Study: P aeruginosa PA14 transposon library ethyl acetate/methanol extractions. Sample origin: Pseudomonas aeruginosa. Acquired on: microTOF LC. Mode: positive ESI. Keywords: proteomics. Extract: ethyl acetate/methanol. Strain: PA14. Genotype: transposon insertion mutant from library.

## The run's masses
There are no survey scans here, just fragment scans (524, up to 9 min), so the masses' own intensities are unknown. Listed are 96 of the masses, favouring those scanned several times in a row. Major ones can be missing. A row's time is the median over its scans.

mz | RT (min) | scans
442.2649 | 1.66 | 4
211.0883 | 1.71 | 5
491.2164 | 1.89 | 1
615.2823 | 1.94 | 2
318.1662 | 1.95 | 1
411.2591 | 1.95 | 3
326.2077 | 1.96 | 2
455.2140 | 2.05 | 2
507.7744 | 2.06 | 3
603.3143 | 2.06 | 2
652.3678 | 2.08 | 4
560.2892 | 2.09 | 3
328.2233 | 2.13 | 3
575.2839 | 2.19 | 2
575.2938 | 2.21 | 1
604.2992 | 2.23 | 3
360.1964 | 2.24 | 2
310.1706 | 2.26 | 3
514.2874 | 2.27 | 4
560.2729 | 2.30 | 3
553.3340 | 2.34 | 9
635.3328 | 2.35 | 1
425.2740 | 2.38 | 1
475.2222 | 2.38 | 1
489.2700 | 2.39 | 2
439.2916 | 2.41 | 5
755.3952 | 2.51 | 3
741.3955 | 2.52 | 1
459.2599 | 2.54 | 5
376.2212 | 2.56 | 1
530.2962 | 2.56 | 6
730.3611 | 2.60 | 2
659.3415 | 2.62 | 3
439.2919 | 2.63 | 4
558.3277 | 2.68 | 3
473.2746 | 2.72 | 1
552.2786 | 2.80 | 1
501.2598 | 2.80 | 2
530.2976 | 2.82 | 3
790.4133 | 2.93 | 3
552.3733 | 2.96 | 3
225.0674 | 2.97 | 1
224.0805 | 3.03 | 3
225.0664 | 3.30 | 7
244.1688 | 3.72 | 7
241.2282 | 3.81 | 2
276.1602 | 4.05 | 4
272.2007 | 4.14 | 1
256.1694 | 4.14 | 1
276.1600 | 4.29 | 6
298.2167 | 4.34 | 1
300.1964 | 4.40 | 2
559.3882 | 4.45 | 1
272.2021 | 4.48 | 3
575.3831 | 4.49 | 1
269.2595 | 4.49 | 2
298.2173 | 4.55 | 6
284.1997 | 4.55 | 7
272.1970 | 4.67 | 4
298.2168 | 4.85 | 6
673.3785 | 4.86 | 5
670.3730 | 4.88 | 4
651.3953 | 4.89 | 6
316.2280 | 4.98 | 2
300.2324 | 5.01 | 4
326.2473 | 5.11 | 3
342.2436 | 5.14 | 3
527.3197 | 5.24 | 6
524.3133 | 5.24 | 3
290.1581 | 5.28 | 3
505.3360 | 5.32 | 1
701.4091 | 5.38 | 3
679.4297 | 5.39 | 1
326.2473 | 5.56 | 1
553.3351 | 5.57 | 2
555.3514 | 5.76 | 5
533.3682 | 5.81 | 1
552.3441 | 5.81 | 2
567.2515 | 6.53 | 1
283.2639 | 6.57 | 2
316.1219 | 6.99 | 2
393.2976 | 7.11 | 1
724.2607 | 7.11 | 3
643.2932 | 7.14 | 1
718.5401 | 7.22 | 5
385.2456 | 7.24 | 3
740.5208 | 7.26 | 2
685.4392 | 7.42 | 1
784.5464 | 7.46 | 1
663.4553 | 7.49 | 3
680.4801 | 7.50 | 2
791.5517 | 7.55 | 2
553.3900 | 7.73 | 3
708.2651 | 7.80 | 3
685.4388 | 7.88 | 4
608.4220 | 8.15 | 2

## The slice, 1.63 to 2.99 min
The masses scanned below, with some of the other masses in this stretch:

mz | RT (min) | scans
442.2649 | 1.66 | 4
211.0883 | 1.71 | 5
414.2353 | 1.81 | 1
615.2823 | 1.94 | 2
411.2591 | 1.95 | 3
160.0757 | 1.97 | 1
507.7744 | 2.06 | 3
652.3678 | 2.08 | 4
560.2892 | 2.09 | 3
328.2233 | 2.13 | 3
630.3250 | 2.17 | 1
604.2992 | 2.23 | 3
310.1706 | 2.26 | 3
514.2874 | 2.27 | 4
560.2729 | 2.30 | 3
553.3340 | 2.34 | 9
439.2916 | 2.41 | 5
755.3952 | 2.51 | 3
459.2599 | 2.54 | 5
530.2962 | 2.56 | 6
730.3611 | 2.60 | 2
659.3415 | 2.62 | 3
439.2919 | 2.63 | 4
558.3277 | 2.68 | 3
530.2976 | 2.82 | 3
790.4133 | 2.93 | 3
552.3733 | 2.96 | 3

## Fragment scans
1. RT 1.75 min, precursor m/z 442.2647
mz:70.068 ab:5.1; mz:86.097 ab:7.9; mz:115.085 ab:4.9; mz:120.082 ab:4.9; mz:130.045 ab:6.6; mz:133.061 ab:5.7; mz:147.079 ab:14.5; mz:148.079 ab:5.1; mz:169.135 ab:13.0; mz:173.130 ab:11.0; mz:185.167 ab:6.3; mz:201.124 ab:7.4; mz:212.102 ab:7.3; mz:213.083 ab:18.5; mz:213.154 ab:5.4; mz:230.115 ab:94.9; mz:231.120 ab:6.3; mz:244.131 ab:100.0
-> C20H36N5O6+; most likely C20H35N5O6 as [M+H]+. No structure assigned.
Structure candidates for C20H35N5O6 [M+H]+, most likely first: CCC(C)C(N)C(=O)NC(C(=O)N1CCCC1C(=O)NC(CC(N)=O)C(=O)O)C(C)C (in silico) 9%; CC(C)CC(N)C(=O)NC(C(=O)N1CCCC1C(=O)NC(CC(N)=O)C(=O)O)C(C)C (in silico) 6%; something else 85%
Peaks: 86.097 C5H12N+; 120.082 C8H10N+; 133.061 C4H9N2O3+; 169.135 C9H17N2O+; 201.124 C9H17N2O3+; 212.102 C9H14N3O3+; 213.083 C4H13N4O6+; 230.115 C9H16N3O4+; 244.131 C10H18N3O4+

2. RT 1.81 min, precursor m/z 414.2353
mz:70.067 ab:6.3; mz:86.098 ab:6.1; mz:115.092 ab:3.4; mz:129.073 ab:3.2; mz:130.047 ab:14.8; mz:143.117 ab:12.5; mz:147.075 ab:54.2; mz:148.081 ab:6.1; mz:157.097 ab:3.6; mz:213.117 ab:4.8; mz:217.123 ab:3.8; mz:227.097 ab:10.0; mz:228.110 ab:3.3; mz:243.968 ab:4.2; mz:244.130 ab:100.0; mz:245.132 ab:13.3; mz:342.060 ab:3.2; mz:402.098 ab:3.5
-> C18H32N5O6+; most likely C18H31N5O6 as [M+H]+. No structure assigned. Class: Polypeptides.
Structure candidates for C18H31N5O6 [M+H]+, most likely first: CCC(C)C(NC(=O)CN)C(=O)N1CCCC1C(=O)NC(CCC(N)=O)C(=O)O (in silico) 11%; CC(C)CC(NC(=O)CN)C(=O)N1CCCC1C(=O)NC(CCC(N)=O)C(=O)O (in silico) 10%; something else 79%
Peaks: 86.098 C5H12N+; 143.117 C7H15N2O+; 213.117 C5H17N4O5+; 227.097 C5H15N4O6+; 244.130 C10H18N3O4+

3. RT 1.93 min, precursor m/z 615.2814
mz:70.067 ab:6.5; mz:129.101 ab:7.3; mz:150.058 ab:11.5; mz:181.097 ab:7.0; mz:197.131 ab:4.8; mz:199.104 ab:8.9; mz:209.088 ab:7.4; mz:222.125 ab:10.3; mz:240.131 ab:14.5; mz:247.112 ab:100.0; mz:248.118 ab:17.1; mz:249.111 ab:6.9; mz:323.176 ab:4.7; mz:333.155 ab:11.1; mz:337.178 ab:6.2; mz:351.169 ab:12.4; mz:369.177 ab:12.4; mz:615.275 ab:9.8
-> C26H43N6O9S+; most likely C26H42N6O9S as [M+H]+. No structure assigned. Class: Polypeptides.
Structure candidates for C26H42N6O9S [M+H]+, most likely first: CSCCC(NC(=O)C1CCCN1C(=O)C(CCC(=O)O)NC(=O)C(CCCCN)NC(=O)C1CCC(=O)N1)C(=O)O (in silico) 20%; something else 80%
Peaks: 70.067 C4H8N+; 150.058 C5H12NO2S+; 181.097 C9H13N2O2+; 199.104 C4H15N4O5+; 209.088 C5H13N4O5+; 240.131 C6H18N5O5+; 615.275 C26H43N6O9S+ precursor

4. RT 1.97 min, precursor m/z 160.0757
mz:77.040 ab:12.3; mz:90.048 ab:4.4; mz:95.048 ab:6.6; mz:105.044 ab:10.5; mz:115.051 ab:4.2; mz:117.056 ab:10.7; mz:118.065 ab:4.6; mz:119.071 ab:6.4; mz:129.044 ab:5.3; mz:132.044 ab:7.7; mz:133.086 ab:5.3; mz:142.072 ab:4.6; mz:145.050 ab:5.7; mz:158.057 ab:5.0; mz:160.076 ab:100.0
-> C10H10NO+; most likely C10H9NO as [M+H]+. No structure assigned.
Structure candidates for C10H9NO [M+H]+, most likely first: Hydroxymethylquinoline, Cc1cc(O)c2ccccc2n1 33%; something else 67%
Peaks: 77.040 C6H5+ (loss of C4H5NO); 95.048 C6H7O+ (loss of C4H3N); 118.065 C8H8N+ (loss of C2H2O); 132.044 C8H6NO+ (loss of C2H4); 160.076 C10H10NO+ precursor

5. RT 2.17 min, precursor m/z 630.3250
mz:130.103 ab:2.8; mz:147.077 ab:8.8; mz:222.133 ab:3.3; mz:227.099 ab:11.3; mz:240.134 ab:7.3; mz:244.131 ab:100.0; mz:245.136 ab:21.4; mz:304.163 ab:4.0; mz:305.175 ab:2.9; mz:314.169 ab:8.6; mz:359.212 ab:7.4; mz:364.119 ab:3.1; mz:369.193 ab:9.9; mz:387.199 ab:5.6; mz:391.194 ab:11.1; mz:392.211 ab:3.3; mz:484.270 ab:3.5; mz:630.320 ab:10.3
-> C30H44N7O8+; most likely C30H43N7O8 as [M+H]+. No structure assigned. Class: Polypeptides.
Structure candidates for C30H43N7O8 [M+H]+, most likely first: NCCCCC(NC(=O)C1CCC(=O)N1)C(=O)NC(Cc1ccccc1)C(=O)N1CCCC1C(=O)NC(CCC(N)=O)C(=O)O (in silico) 23%; something else 77%
Peaks: 147.077 C5H11N2O3+; 227.099 C5H15N4O6+; 240.134 C11H18N3O3+; 630.320 C30H44N7O8+ precursor

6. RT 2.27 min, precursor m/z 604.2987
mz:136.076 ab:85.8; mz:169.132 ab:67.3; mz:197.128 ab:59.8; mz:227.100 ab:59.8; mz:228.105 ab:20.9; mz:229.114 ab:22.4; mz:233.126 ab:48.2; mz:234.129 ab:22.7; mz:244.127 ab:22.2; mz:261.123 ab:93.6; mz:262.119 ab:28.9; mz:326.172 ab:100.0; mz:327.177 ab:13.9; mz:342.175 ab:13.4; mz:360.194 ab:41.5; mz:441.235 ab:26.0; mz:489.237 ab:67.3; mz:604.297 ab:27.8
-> C29H42N5O9+; most likely C29H41N5O9 as [M+H]+. No structure assigned. Class: Polypeptides.
Structure candidates for C29H41N5O9 [M+H]+, most likely first: beta-casochemotide-1, CC(C)C(NC(=O)C1CCCN1C(=O)C(N)Cc1ccc(O)cc1)C(=O)NC(CCC(=O)O)C(=O)N1CCCC1C(=O)O 46%; something else 54%
Peaks: 136.076 C8H10NO+; 197.128 C10H17N2O2+; 229.114 C5H17N4O6+; 261.123 C14H17N2O3+; 262.119 C13H16N3O3+; 489.237 C24H33N4O7+; 604.297 C29H42N5O9+ precursor

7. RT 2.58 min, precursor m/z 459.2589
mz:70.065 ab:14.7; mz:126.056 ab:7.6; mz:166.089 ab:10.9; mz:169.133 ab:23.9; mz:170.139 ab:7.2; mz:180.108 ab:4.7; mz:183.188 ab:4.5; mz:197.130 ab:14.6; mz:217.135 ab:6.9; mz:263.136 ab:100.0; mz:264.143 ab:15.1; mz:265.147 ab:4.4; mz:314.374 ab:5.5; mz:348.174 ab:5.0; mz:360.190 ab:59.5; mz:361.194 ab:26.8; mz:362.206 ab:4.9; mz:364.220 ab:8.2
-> C24H35N4O5+; most likely C24H34N4O5 as [M+H]+. No structure assigned.
Structure candidates for C24H34N4O5 [M+H]+, most likely first: CC(C)C(N)C(=O)N1CCCC1C(=O)N1CCCC1C(=O)NC(Cc1ccccc1)C(=O)O (in silico) 23%; something else 77%
Peaks: 70.065 C4H8N+; 126.056 C6H8NO2+; 169.133 C9H17N2O+; 183.188 C11H23N2+; 217.135 C13H17N2O+; 348.174 C21H22N3O2+; 360.190 C19H26N3O4+ (loss of C5H9NO); 362.206 C19H28N3O4+ (loss of C5H7NO); 364.220 C19H30N3O4+ (loss of C5H5NO)

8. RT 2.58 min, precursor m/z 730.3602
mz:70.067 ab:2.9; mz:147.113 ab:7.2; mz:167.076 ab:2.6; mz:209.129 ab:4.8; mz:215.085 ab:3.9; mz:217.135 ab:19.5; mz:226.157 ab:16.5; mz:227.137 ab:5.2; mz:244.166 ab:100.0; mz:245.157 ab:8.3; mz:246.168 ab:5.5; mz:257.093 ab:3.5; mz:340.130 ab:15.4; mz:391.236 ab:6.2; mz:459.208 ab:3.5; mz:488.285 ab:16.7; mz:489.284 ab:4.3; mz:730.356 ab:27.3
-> C35H52N7O8S+; most likely C35H51N7O8S as [M+H]+. No structure assigned. Class: Polypeptides.
Structure candidates for C35H51N7O8S [M+H]+, most likely first: CSCCC(NC(=O)C1CCC(=O)N1)C(=O)N1CCCC1C(=O)NC(Cc1ccccc1)C(=O)N1CCCC1C(=O)NC(CCCCN)C(=O)O (in silico) 22%; something else 78%
Peaks: 147.113 C6H15N2O2+; 209.129 C11H17N2O2+; 244.166 C11H22N3O3+; 730.356 C35H52N7O8S+ precursor

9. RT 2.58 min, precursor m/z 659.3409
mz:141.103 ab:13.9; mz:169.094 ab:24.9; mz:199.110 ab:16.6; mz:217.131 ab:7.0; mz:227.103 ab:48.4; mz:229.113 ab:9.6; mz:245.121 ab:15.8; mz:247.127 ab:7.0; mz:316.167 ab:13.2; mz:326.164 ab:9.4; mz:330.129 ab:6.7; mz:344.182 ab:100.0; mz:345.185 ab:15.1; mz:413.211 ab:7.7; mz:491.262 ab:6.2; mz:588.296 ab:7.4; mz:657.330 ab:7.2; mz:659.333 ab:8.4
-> C32H47N6O9+; most likely C32H46N6O9 as [M+H]+. No structure assigned. Class: Carboxylic acids and derivatives.
Structure candidates for C32H46N6O9 [M+H]+, most likely first: CC(N)C(=O)N1CCCC1C(=O)NC(Cc1ccccc1)C(=O)N1CCCC1C(=O)NC(CCC(=O)O)C(=O)NC(C(=O)O)C(C)C (in silico) 22%; something else 78%
Peaks: 141.103 C7H13N2O+; 229.113 C5H17N4O6+

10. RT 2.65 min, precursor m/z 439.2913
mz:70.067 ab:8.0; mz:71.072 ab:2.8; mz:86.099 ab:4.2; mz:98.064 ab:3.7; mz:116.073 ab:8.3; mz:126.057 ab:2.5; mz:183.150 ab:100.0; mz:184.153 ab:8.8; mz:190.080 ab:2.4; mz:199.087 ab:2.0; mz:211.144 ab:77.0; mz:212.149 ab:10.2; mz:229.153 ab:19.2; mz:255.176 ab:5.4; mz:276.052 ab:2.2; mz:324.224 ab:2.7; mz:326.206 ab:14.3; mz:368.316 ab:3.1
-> C22H39N4O5+; most likely C22H38N4O5 as [M+H]+. No structure assigned. Class: Polypeptides.
Structure candidates for C22H38N4O5 [M+H]+, most likely first: CC(C)CC(N)C(=O)N1CCCC1C(=O)NC(CC(C)C)C(=O)N1CCCC1C(=O)O (in silico) 7%; CCC(C)C(N)C(=O)N1CCCC1C(=O)NC(CC(C)C)C(=O)N1CCCC1C(=O)O (in silico) 4%; CCC(C)C(NC(=O)C1CCCN1C(=O)C(N)CC(C)C)C(=O)N1CCCC1C(=O)O (in silico) 3%; something else 86%
Peaks: 70.067 C4H8N+; 183.150 C10H19N2O+; 211.144 C11H19N2O2+; 229.153 C11H21N2O3+; 326.206 C16H28N3O4+

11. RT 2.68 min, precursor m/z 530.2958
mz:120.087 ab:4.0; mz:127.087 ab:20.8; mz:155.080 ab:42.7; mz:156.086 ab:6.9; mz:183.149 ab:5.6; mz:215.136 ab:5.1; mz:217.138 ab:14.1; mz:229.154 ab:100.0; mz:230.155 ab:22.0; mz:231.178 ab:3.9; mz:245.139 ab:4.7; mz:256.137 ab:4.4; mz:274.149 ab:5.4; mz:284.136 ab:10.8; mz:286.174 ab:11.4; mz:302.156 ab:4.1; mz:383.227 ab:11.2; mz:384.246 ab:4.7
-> C27H40N5O6+; most likely C27H39N5O6 as [M+H]+. No structure assigned. Class: Polypeptides.
Structure candidates for C27H39N5O6 [M+H]+, most likely first: CCC(C)C(NC(=O)C1CCCN1C(=O)C(Cc1ccccc1)NC(=O)C1CCCN1C(=O)CN)C(=O)O 49%; CC(C)CC(NC(=O)C1CCCN1C(=O)C(Cc1ccccc1)NC(=O)C1CCCN1C(=O)CN)C(=O)O 21%; something else 30%
Peaks: 127.087 C6H11N2O+; 183.149 C10H19N2O+; 229.154 C11H21N2O3+; 274.149 C10H20N5O4+; 302.156 C14H24NO6+

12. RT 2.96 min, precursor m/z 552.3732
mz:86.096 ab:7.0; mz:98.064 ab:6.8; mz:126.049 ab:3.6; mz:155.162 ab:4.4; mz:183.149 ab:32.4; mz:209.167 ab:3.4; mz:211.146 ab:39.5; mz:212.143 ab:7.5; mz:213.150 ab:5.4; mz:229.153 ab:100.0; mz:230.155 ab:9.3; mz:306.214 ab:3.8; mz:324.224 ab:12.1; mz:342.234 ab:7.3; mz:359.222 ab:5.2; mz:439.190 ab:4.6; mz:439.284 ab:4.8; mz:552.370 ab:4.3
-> C28H50N5O6+; most likely C28H49N5O6 as [M+H]+. No structure assigned.
Structure candidates for C28H49N5O6 [M+H]+, most likely first: CC(C)CC(N)C(=O)N1CCCC1C(=O)NC(CC(C)C)C(=O)N1CCCC1C(=O)NC(CC(C)C)C(=O)O 33%; CCC(C)C(N)C(=O)N1CCCC1C(=O)NC(C(=O)N1CCCC1C(=O)NC(C(=O)O)C(C)CC)C(C)CC (in silico) 10%; something else 57%
Peaks: 86.096 C5H12N+; 183.149 C10H19N2O+; 212.143 C15H18N+; 229.153 C11H21N2O3+; 324.224 C12H30N5O5+; 342.234 C12H32N5O6+; 359.222 C22H31O4+; 552.370 C28H50N5O6+ precursor

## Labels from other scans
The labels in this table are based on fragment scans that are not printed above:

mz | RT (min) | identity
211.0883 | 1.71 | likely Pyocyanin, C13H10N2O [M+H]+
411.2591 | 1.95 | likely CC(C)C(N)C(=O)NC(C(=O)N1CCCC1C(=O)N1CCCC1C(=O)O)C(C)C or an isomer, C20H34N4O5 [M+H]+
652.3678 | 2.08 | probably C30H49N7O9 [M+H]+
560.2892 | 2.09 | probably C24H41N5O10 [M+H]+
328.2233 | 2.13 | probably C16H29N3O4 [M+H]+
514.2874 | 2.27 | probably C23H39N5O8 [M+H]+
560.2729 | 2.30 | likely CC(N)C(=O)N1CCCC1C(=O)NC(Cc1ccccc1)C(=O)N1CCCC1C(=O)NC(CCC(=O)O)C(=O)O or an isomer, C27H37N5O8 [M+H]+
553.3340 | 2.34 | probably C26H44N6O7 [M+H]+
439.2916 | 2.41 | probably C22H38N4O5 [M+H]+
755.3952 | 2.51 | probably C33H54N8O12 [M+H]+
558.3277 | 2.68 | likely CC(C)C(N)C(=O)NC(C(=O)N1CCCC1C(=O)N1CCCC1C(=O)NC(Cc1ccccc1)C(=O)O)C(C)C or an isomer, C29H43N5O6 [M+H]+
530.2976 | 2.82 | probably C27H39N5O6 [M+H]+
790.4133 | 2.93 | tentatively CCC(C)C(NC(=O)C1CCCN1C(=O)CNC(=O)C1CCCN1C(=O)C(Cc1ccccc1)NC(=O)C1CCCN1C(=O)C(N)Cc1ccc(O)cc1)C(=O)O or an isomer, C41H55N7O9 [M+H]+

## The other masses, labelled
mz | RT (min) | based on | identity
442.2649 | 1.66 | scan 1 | probably C20H35N5O6 [M+H]+
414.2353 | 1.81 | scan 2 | probably C18H31N5O6 [M+H]+
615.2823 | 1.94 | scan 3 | probably C26H42N6O9S [M+H]+
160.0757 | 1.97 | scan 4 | probably C10H9NO [M+H]+
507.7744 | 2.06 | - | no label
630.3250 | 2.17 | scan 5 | probably C30H43N7O8 [M+H]+
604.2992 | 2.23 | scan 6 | probably C29H41N5O9 [M+H]+
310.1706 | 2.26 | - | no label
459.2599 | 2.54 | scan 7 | probably C24H34N4O5 [M+H]+
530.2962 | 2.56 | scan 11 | probably C27H39N5O6 [M+H]+
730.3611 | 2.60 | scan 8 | probably C35H51N7O8S [M+H]+
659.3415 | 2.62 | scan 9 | probably C32H46N6O9 [M+H]+
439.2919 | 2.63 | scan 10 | probably C22H38N4O5 [M+H]+
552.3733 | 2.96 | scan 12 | probably C28H49N5O6 [M+H]+